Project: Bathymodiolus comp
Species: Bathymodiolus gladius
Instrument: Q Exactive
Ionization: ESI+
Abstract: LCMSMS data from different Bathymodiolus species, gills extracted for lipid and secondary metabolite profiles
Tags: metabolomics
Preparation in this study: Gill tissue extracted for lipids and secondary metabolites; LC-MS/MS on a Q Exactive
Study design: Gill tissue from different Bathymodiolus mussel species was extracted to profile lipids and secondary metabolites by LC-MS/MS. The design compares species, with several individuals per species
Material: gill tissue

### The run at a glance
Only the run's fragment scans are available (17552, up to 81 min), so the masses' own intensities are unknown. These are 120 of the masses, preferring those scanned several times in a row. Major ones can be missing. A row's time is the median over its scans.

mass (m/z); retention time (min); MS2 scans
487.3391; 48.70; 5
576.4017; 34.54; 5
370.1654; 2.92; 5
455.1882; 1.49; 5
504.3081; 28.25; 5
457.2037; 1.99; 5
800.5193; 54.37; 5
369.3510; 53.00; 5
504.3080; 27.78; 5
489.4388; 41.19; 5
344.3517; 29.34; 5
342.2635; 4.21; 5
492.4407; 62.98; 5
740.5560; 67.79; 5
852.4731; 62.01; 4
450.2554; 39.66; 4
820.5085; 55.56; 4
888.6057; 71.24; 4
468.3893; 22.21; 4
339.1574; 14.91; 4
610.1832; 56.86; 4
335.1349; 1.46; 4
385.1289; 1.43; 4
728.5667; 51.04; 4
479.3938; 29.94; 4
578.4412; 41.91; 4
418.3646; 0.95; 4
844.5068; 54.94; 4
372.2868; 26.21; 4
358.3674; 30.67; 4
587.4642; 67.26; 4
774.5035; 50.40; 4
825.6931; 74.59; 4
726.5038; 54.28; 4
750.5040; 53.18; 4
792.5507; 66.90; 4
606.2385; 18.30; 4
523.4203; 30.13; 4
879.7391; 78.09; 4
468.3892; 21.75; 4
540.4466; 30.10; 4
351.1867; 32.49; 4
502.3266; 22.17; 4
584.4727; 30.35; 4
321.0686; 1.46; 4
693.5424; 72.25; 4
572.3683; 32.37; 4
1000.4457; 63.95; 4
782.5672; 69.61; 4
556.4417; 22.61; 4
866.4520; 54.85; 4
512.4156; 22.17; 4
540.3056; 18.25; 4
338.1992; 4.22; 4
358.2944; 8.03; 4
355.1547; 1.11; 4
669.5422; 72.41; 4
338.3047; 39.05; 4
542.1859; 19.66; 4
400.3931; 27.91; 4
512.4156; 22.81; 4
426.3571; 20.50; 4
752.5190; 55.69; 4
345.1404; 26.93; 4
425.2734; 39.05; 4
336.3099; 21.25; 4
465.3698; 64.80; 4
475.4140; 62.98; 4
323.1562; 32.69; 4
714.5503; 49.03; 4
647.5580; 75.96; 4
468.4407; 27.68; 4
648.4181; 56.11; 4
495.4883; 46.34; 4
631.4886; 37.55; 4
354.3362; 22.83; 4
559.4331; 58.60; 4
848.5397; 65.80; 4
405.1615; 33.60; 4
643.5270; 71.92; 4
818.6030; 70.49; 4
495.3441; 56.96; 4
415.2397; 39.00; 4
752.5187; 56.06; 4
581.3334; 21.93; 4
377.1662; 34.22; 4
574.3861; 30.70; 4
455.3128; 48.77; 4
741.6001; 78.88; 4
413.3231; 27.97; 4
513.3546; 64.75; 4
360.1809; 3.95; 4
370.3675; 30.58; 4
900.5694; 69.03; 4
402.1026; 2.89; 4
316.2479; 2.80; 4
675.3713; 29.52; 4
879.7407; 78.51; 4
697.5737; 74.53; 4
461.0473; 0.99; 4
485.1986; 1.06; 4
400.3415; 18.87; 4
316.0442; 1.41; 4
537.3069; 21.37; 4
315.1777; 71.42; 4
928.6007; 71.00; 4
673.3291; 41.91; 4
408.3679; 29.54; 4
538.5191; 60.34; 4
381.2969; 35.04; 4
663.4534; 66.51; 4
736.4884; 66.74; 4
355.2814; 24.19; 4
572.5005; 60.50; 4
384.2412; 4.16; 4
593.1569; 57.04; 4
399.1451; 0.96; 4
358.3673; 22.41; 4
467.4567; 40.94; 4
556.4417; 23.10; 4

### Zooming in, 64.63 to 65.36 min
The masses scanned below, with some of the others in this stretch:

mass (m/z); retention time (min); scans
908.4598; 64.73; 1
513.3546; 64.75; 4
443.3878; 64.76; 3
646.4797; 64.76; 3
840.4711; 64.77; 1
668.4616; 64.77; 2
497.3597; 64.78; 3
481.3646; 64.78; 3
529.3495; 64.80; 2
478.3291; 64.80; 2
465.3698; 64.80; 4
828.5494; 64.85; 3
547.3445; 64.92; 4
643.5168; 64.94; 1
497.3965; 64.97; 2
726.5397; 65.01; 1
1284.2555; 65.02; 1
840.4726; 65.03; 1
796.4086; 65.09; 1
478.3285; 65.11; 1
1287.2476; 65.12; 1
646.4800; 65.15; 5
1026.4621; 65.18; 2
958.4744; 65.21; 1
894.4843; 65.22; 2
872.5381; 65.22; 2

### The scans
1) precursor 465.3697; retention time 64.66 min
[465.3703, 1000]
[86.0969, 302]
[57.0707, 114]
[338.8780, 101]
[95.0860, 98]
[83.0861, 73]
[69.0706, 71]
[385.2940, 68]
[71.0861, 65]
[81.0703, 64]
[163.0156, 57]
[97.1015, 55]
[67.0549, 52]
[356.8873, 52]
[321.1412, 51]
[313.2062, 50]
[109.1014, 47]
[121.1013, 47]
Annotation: Fragments with one fitting formula: 121.1013 C9H13+, 109.1014 C8H13+, 97.1015 C7H13+, 95.0860 C7H11+, 86.0969 C5H12N+, 83.0861 C6H11+, 81.0703 C6H9+, 71.0861 C5H11+, 69.0706 C5H9+, 67.0549 C5H7+.

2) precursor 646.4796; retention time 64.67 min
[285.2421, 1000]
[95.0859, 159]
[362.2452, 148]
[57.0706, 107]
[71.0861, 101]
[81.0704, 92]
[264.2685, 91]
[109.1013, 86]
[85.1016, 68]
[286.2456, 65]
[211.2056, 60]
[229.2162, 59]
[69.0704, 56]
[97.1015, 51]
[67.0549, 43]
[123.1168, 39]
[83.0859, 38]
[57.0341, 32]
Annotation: Ion formula probably C35H69NO7P+.

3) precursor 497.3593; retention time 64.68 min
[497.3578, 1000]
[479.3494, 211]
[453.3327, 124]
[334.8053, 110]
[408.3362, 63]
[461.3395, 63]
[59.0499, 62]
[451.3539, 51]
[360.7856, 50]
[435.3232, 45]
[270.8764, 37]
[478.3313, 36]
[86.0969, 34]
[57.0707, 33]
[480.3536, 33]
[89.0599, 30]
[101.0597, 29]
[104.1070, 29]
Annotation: Losses from the precursor: H2O to 479.3494, 2 H2O to 461.3395. Fragments with one fitting formula: 104.1070 C5H14NO+, 101.0597 C5H9O2+, 89.0599 C4H9O2+, 86.0969 C5H12N+.

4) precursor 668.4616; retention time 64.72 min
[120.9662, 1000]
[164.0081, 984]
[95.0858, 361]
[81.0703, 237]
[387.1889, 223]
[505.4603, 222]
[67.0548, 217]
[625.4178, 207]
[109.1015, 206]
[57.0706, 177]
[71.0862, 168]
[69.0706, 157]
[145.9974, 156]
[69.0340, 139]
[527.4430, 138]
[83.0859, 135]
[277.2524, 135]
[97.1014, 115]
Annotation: Ion formula C35H68NNaO7P+; adduct and structure open. Class: Glycerophospholipids.
Assigned peaks:
- 57.0706 C4H9+
- 67.0548 C5H7+
- 69.0340 C4H5O+
- 69.0706 C5H9+
- 71.0862 C5H11+
- 81.0703 C6H9+
- 83.0859 C6H11+
- 95.0858 C7H11+
- 97.1014 C7H13+
- 109.1015 C8H13+
- 145.9974 C2H6NNaO3P+
- 164.0081 C2H8NNaO4P+
- 277.2524 C19H33O+
- 505.4603 C31H62NaO3+

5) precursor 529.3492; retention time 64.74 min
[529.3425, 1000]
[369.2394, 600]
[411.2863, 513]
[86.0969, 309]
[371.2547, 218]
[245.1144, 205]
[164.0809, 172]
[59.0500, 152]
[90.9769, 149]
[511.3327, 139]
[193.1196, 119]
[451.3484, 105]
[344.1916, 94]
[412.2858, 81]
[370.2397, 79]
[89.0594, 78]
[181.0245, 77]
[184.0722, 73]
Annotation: Fragments with one fitting formula: 89.0594 C4H9O2+, 86.0969 C5H12N+.

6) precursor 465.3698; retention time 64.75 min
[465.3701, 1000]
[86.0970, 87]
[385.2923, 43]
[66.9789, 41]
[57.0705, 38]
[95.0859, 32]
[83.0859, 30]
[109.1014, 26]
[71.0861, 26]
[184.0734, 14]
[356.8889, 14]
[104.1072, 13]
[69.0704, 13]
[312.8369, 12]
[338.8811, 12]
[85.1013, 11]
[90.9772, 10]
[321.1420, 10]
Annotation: Fragments with one fitting formula: 109.1014 C8H13+, 104.1072 C5H14NO+, 95.0859 C7H11+, 86.0970 C5H12N+, 85.1013 C6H13+, 83.0859 C6H11+, 71.0861 C5H11+, 69.0704 C5H9+, 57.0705 C4H9+.

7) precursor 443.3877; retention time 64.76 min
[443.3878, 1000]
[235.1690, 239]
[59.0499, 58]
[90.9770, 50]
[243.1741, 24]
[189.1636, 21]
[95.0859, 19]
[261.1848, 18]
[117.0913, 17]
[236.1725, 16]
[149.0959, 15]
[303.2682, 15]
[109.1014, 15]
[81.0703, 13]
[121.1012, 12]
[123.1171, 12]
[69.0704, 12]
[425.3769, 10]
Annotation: Likely formula C30H50O2 ([M+H]+, ion C30H51O2+).
Assigned peaks:
- 59.0499 C3H7O+
- 69.0704 C5H9+
- 81.0703 C6H9+
- 95.0859 C7H11+
- 109.1014 C8H13+
- 117.0913 C6H13O2+
- 121.1012 C9H13+
- 123.1171 C9H15+
- 149.0959 C10H13O+
- 189.1636 C14H21+
- 235.1690 C15H23O2+
- 243.1741 C17H23O+
- 261.1848 C17H25O2+
- 303.2682 C21H35O+
- 443.3878 C30H51O2+ precursor

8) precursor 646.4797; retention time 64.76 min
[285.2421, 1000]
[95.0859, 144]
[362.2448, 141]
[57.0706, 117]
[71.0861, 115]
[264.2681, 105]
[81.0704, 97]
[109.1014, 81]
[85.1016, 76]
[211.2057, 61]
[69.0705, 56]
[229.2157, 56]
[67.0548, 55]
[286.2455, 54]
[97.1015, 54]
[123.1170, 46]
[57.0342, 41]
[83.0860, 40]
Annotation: Ion formula probably C35H69NO7P+.

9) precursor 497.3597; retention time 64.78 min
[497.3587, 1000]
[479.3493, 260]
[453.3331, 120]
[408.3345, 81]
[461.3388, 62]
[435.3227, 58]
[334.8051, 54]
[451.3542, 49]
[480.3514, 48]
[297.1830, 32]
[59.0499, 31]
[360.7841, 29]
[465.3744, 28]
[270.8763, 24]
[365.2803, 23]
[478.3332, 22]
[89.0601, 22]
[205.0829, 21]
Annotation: Ranked ion formulas (unconfirmed): C27H49N2O6+ 0.45. Fragments with one fitting formula: 89.0601 C4H9O2+, 59.0499 C3H7O+.

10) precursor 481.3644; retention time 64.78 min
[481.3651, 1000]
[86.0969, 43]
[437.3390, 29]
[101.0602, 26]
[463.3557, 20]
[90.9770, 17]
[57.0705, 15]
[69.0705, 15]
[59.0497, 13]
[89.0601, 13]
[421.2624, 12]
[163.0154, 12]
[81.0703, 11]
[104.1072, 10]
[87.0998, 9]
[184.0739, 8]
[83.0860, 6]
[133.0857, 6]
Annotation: Losses from the precursor: H2O to 463.3557. Fragments with one fitting formula: 104.1072 C5H14NO+, 101.0602 C5H9O2+, 89.0601 C4H9O2+, 86.0969 C5H12N+, 83.0860 C6H11+, 81.0703 C6H9+, 69.0705 C5H9+, 59.0497 C3H7O+, 57.0705 C4H9+.

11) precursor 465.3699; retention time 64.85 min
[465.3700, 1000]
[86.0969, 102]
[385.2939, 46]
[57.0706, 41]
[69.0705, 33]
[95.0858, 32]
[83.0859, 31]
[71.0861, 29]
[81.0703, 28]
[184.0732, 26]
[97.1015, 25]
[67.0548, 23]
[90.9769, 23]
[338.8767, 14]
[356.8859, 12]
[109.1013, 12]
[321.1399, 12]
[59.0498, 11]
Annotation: Appears at about the same time as scan 7, and the two masses fit one molecule, C30H50O2, as [M+H]+ there and [M+Na]+ here. From this scan alone: Fragments with one fitting formula: 109.1013 C8H13+, 97.1015 C7H13+, 95.0858 C7H11+, 86.0969 C5H12N+, 83.0859 C6H11+, 81.0703 C6H9+, 71.0861 C5H11+, 69.0705 C5H9+, 67.0548 C5H7+, 59.0498 C3H7O+.

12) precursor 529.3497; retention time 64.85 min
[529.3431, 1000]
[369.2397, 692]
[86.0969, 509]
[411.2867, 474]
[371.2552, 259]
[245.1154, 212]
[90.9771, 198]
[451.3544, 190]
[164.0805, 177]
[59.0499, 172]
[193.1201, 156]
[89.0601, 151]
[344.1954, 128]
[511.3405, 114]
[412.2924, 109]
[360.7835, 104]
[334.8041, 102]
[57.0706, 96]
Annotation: Losses from the precursor: H2O to 511.3405. Fragments with one fitting formula: 89.0601 C4H9O2+, 86.0969 C5H12N+, 57.0706 C4H9+.

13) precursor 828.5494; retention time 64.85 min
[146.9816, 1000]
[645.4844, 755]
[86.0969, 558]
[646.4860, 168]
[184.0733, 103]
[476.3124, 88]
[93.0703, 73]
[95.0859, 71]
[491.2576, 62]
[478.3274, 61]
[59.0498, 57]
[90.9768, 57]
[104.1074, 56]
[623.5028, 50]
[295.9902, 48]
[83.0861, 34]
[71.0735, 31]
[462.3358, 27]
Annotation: Likely formula C46H80NO8P ([M+Na]+, ion C46H80NNaO8P+).
Assigned peaks:
- 59.0498 C3H7O+
- 86.0969 C5H12N+
- 93.0703 C7H9+
- 95.0859 C7H11+
- 104.1074 C5H14NO+
- 146.9816 C2H5NaO4P+
- 476.3124 C22H48NNaO6P+
- 478.3274 C22H50NNaO6P+
- 491.2576 C27H40O6P+
- 645.4844 C34H71NaO7P+

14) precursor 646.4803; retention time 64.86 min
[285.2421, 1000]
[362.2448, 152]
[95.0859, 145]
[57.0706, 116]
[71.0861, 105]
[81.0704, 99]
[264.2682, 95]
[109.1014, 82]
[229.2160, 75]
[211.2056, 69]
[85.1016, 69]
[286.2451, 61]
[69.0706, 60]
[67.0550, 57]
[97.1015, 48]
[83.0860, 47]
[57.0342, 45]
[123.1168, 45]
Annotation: Ion formula probably C35H69NO7P+.

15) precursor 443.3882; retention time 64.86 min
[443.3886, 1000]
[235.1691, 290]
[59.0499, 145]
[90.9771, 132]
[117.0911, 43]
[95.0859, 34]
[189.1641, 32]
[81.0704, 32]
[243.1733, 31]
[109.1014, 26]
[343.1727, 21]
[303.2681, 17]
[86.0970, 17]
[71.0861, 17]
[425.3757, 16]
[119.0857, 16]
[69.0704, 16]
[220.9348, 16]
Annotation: Likely formula C30H50O2 ([M+H]+, ion C30H51O2+).
Assigned peaks:
- 59.0499 C3H7O+
- 69.0704 C5H9+
- 71.0861 C5H11+
- 81.0704 C6H9+
- 95.0859 C7H11+
- 109.1014 C8H13+
- 117.0911 C6H13O2+
- 119.0857 C9H11+
- 189.1641 C14H21+
- 235.1691 C15H23O2+
- 303.2681 C21H35O+
- 443.3886 C30H51O2+ precursor

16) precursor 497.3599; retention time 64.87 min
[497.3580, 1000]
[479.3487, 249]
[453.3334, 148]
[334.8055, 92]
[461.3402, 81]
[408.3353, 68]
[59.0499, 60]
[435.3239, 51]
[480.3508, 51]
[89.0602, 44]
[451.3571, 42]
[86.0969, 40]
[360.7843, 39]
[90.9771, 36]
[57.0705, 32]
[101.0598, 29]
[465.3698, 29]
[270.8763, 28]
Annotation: Losses from the precursor: 2 H2O to 461.3402, CH2O2 to 451.3571. Fragments with one fitting formula: 101.0598 C5H9O2+, 89.0602 C4H9O2+, 86.0969 C5H12N+, 59.0499 C3H7O+, 57.0705 C4H9+.

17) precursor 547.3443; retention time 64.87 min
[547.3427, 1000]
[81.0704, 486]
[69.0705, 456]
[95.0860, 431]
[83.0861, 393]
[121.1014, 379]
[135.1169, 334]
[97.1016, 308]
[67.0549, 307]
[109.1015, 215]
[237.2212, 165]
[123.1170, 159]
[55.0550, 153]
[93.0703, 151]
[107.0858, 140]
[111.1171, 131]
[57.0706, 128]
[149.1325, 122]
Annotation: Ranked ion formulas (unconfirmed): C32H51O5S+ 0.27. Fragments with one fitting formula: 149.1325 C11H17+, 135.1169 C10H15+, 123.1170 C9H15+, 121.1014 C9H13+, 111.1171 C8H15+, 109.1015 C8H13+, 107.0858 C8H11+, 97.1016 C7H13+, 95.0860 C7H11+, 93.0703 C7H9+, 83.0861 C6H11+, 81.0704 C6H9+, 69.0705 C5H9+, 67.0549 C5H7+.

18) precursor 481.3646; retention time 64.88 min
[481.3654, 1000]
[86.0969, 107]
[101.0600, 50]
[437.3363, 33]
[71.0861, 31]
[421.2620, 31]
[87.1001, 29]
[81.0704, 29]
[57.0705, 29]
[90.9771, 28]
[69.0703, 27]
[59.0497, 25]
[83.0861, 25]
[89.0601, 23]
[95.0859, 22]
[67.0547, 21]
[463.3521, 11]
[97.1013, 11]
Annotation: Fragments with one fitting formula: 101.0600 C5H9O2+, 97.1013 C7H13+, 95.0859 C7H11+, 89.0601 C4H9O2+, 86.0969 C5H12N+, 83.0861 C6H11+, 81.0704 C6H9+, 71.0861 C5H11+, 69.0703 C5H9+, 67.0547 C5H7+, 59.0497 C3H7O+, 57.0705 C4H9+.

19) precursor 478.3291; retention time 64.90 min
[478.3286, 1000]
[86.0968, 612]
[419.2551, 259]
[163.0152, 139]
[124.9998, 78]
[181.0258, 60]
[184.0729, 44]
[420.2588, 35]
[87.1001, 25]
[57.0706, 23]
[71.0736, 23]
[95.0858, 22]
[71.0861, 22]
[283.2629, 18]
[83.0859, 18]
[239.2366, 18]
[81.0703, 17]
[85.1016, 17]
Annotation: A weak lead: LPC 16:0, C24H50NO7P, [M+H-H2O]+.
Assigned peaks:
- 86.0968 C5H12N+
- 124.9998 C2H6O4P+
- 163.0152 C5H8O4P+
- 181.0258 C5H10O5P+
- 184.0729 C5H15NO4P+
- 478.3286 C24H49NO6P+ precursor

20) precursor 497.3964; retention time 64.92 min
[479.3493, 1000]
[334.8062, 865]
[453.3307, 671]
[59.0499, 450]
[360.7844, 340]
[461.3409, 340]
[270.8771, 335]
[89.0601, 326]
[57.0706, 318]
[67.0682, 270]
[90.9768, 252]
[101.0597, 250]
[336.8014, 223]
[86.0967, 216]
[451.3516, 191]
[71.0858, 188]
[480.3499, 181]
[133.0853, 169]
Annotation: Fragments with one fitting formula: 101.0597 C5H9O2+, 89.0601 C4H9O2+, 86.0967 C5H12N+, 71.0858 C5H11+, 57.0706 C4H9+.

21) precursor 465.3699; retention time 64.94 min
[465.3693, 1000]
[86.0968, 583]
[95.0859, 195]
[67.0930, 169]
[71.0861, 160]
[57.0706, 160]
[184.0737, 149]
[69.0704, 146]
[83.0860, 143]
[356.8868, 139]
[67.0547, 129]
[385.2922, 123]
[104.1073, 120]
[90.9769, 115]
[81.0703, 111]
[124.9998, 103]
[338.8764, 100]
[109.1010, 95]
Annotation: Comes out with scan 7, and together they fit one molecule, C30H50O2, as [M+H]+ there and [M+Na]+ here. From this scan alone: Fragments with one fitting formula: 109.1010 C8H13+, 104.1073 C5H14NO+, 95.0859 C7H11+, 86.0968 C5H12N+, 83.0860 C6H11+, 81.0703 C6H9+, 71.0861 C5H11+, 69.0704 C5H9+, 67.0547 C5H7+.

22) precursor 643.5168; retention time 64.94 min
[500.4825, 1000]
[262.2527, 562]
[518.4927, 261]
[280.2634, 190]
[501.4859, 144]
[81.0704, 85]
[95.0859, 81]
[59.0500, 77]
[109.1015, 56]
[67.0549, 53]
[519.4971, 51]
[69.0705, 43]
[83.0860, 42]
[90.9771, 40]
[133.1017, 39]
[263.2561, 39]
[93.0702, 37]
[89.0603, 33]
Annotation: [M+H]+ of C36H71N2O5P; a weak lead is CCCCCCCCCC=CCCC=CC(O)C(COP(=O)(O)CCN)NC(=O)CCCCCCCCCCCCCCC or something close to it. Class: Sphingolipids.
Candidates for C36H71N2O5P [M+H]+, with the chance of each:
- CCCCCCCCCC=CCCC=CC(O)C(COP(=O)(O)CCN)NC(=O)CCCCCCCCCCCCCCC: 0.28
- not listed: 0.72
Assigned peaks:
- 59.0500 C3H7O+
- 67.0549 C5H7+
- 69.0705 C5H9+
- 81.0704 C6H9+
- 83.0860 C6H11+
- 95.0859 C7H11+
- 109.1015 C8H13+
- 262.2527 C18H32N+
- 280.2634 C18H34NO+
- 500.4825 C34H62NO+

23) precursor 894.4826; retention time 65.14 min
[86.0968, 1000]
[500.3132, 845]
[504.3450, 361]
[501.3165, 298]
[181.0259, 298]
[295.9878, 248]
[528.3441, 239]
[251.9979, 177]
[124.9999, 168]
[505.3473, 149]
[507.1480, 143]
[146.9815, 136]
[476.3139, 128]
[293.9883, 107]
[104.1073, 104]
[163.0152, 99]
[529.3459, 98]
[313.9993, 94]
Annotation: Fragments with one fitting formula: 104.1073 C5H14NO+, 86.0968 C5H12N+.

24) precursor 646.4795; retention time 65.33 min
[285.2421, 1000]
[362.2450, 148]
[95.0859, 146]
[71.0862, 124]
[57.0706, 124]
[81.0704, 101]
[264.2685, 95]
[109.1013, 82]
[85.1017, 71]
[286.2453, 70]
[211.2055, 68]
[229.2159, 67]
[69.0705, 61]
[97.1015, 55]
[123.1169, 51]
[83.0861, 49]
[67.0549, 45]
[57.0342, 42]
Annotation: Ion formula probably C35H69NO7P+.

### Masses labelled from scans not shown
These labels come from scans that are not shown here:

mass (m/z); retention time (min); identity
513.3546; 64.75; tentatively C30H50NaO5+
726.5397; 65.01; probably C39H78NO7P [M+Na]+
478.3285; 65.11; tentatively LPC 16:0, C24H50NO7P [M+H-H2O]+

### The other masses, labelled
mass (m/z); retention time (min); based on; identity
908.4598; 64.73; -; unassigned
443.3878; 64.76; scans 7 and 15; probably C30H50O2 [M+H]+
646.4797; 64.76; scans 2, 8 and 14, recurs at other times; tentatively C35H69NO7P+ (perhaps background, or a peak's tail)
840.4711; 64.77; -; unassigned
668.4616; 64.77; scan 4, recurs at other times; C35H68NNaO7P+ (perhaps background, or a peak's tail)
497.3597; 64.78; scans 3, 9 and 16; unassigned
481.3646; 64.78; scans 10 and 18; unassigned
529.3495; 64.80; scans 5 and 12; unassigned
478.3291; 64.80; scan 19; tentatively LPC 16:0, C24H50NO7P [M+H-H2O]+
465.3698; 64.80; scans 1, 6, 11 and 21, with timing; probably [M+Na]+ of the molecule that gives 443.3878 (C30H50O2)
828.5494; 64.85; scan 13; probably C46H80NO8P [M+Na]+
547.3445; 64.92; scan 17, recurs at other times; unassigned (perhaps background, or a peak's tail)
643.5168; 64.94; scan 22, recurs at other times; tentatively CCCCCCCCCC=CCCC=CC(O)C(COP(=O)(O)CCN)NC(=O)CCCCCCCCCCCCCCC or an isomer, C36H71N2O5P [M+H]+ (perhaps background, or a peak's tail)
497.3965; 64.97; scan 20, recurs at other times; unassigned (perhaps background, or a peak's tail)
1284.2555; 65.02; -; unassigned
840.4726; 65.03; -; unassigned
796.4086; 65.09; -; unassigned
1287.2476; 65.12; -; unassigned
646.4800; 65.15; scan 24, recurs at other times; tentatively C35H69NO7P+ (perhaps background, or a peak's tail)
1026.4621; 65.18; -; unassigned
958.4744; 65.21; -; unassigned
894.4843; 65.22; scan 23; unassigned
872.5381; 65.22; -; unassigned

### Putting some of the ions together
- At 64.76 min, 2 masses probably come from one molecule, C30H50O2: 443.3878 [M+H]+ and 465.3698 [M+Na]+.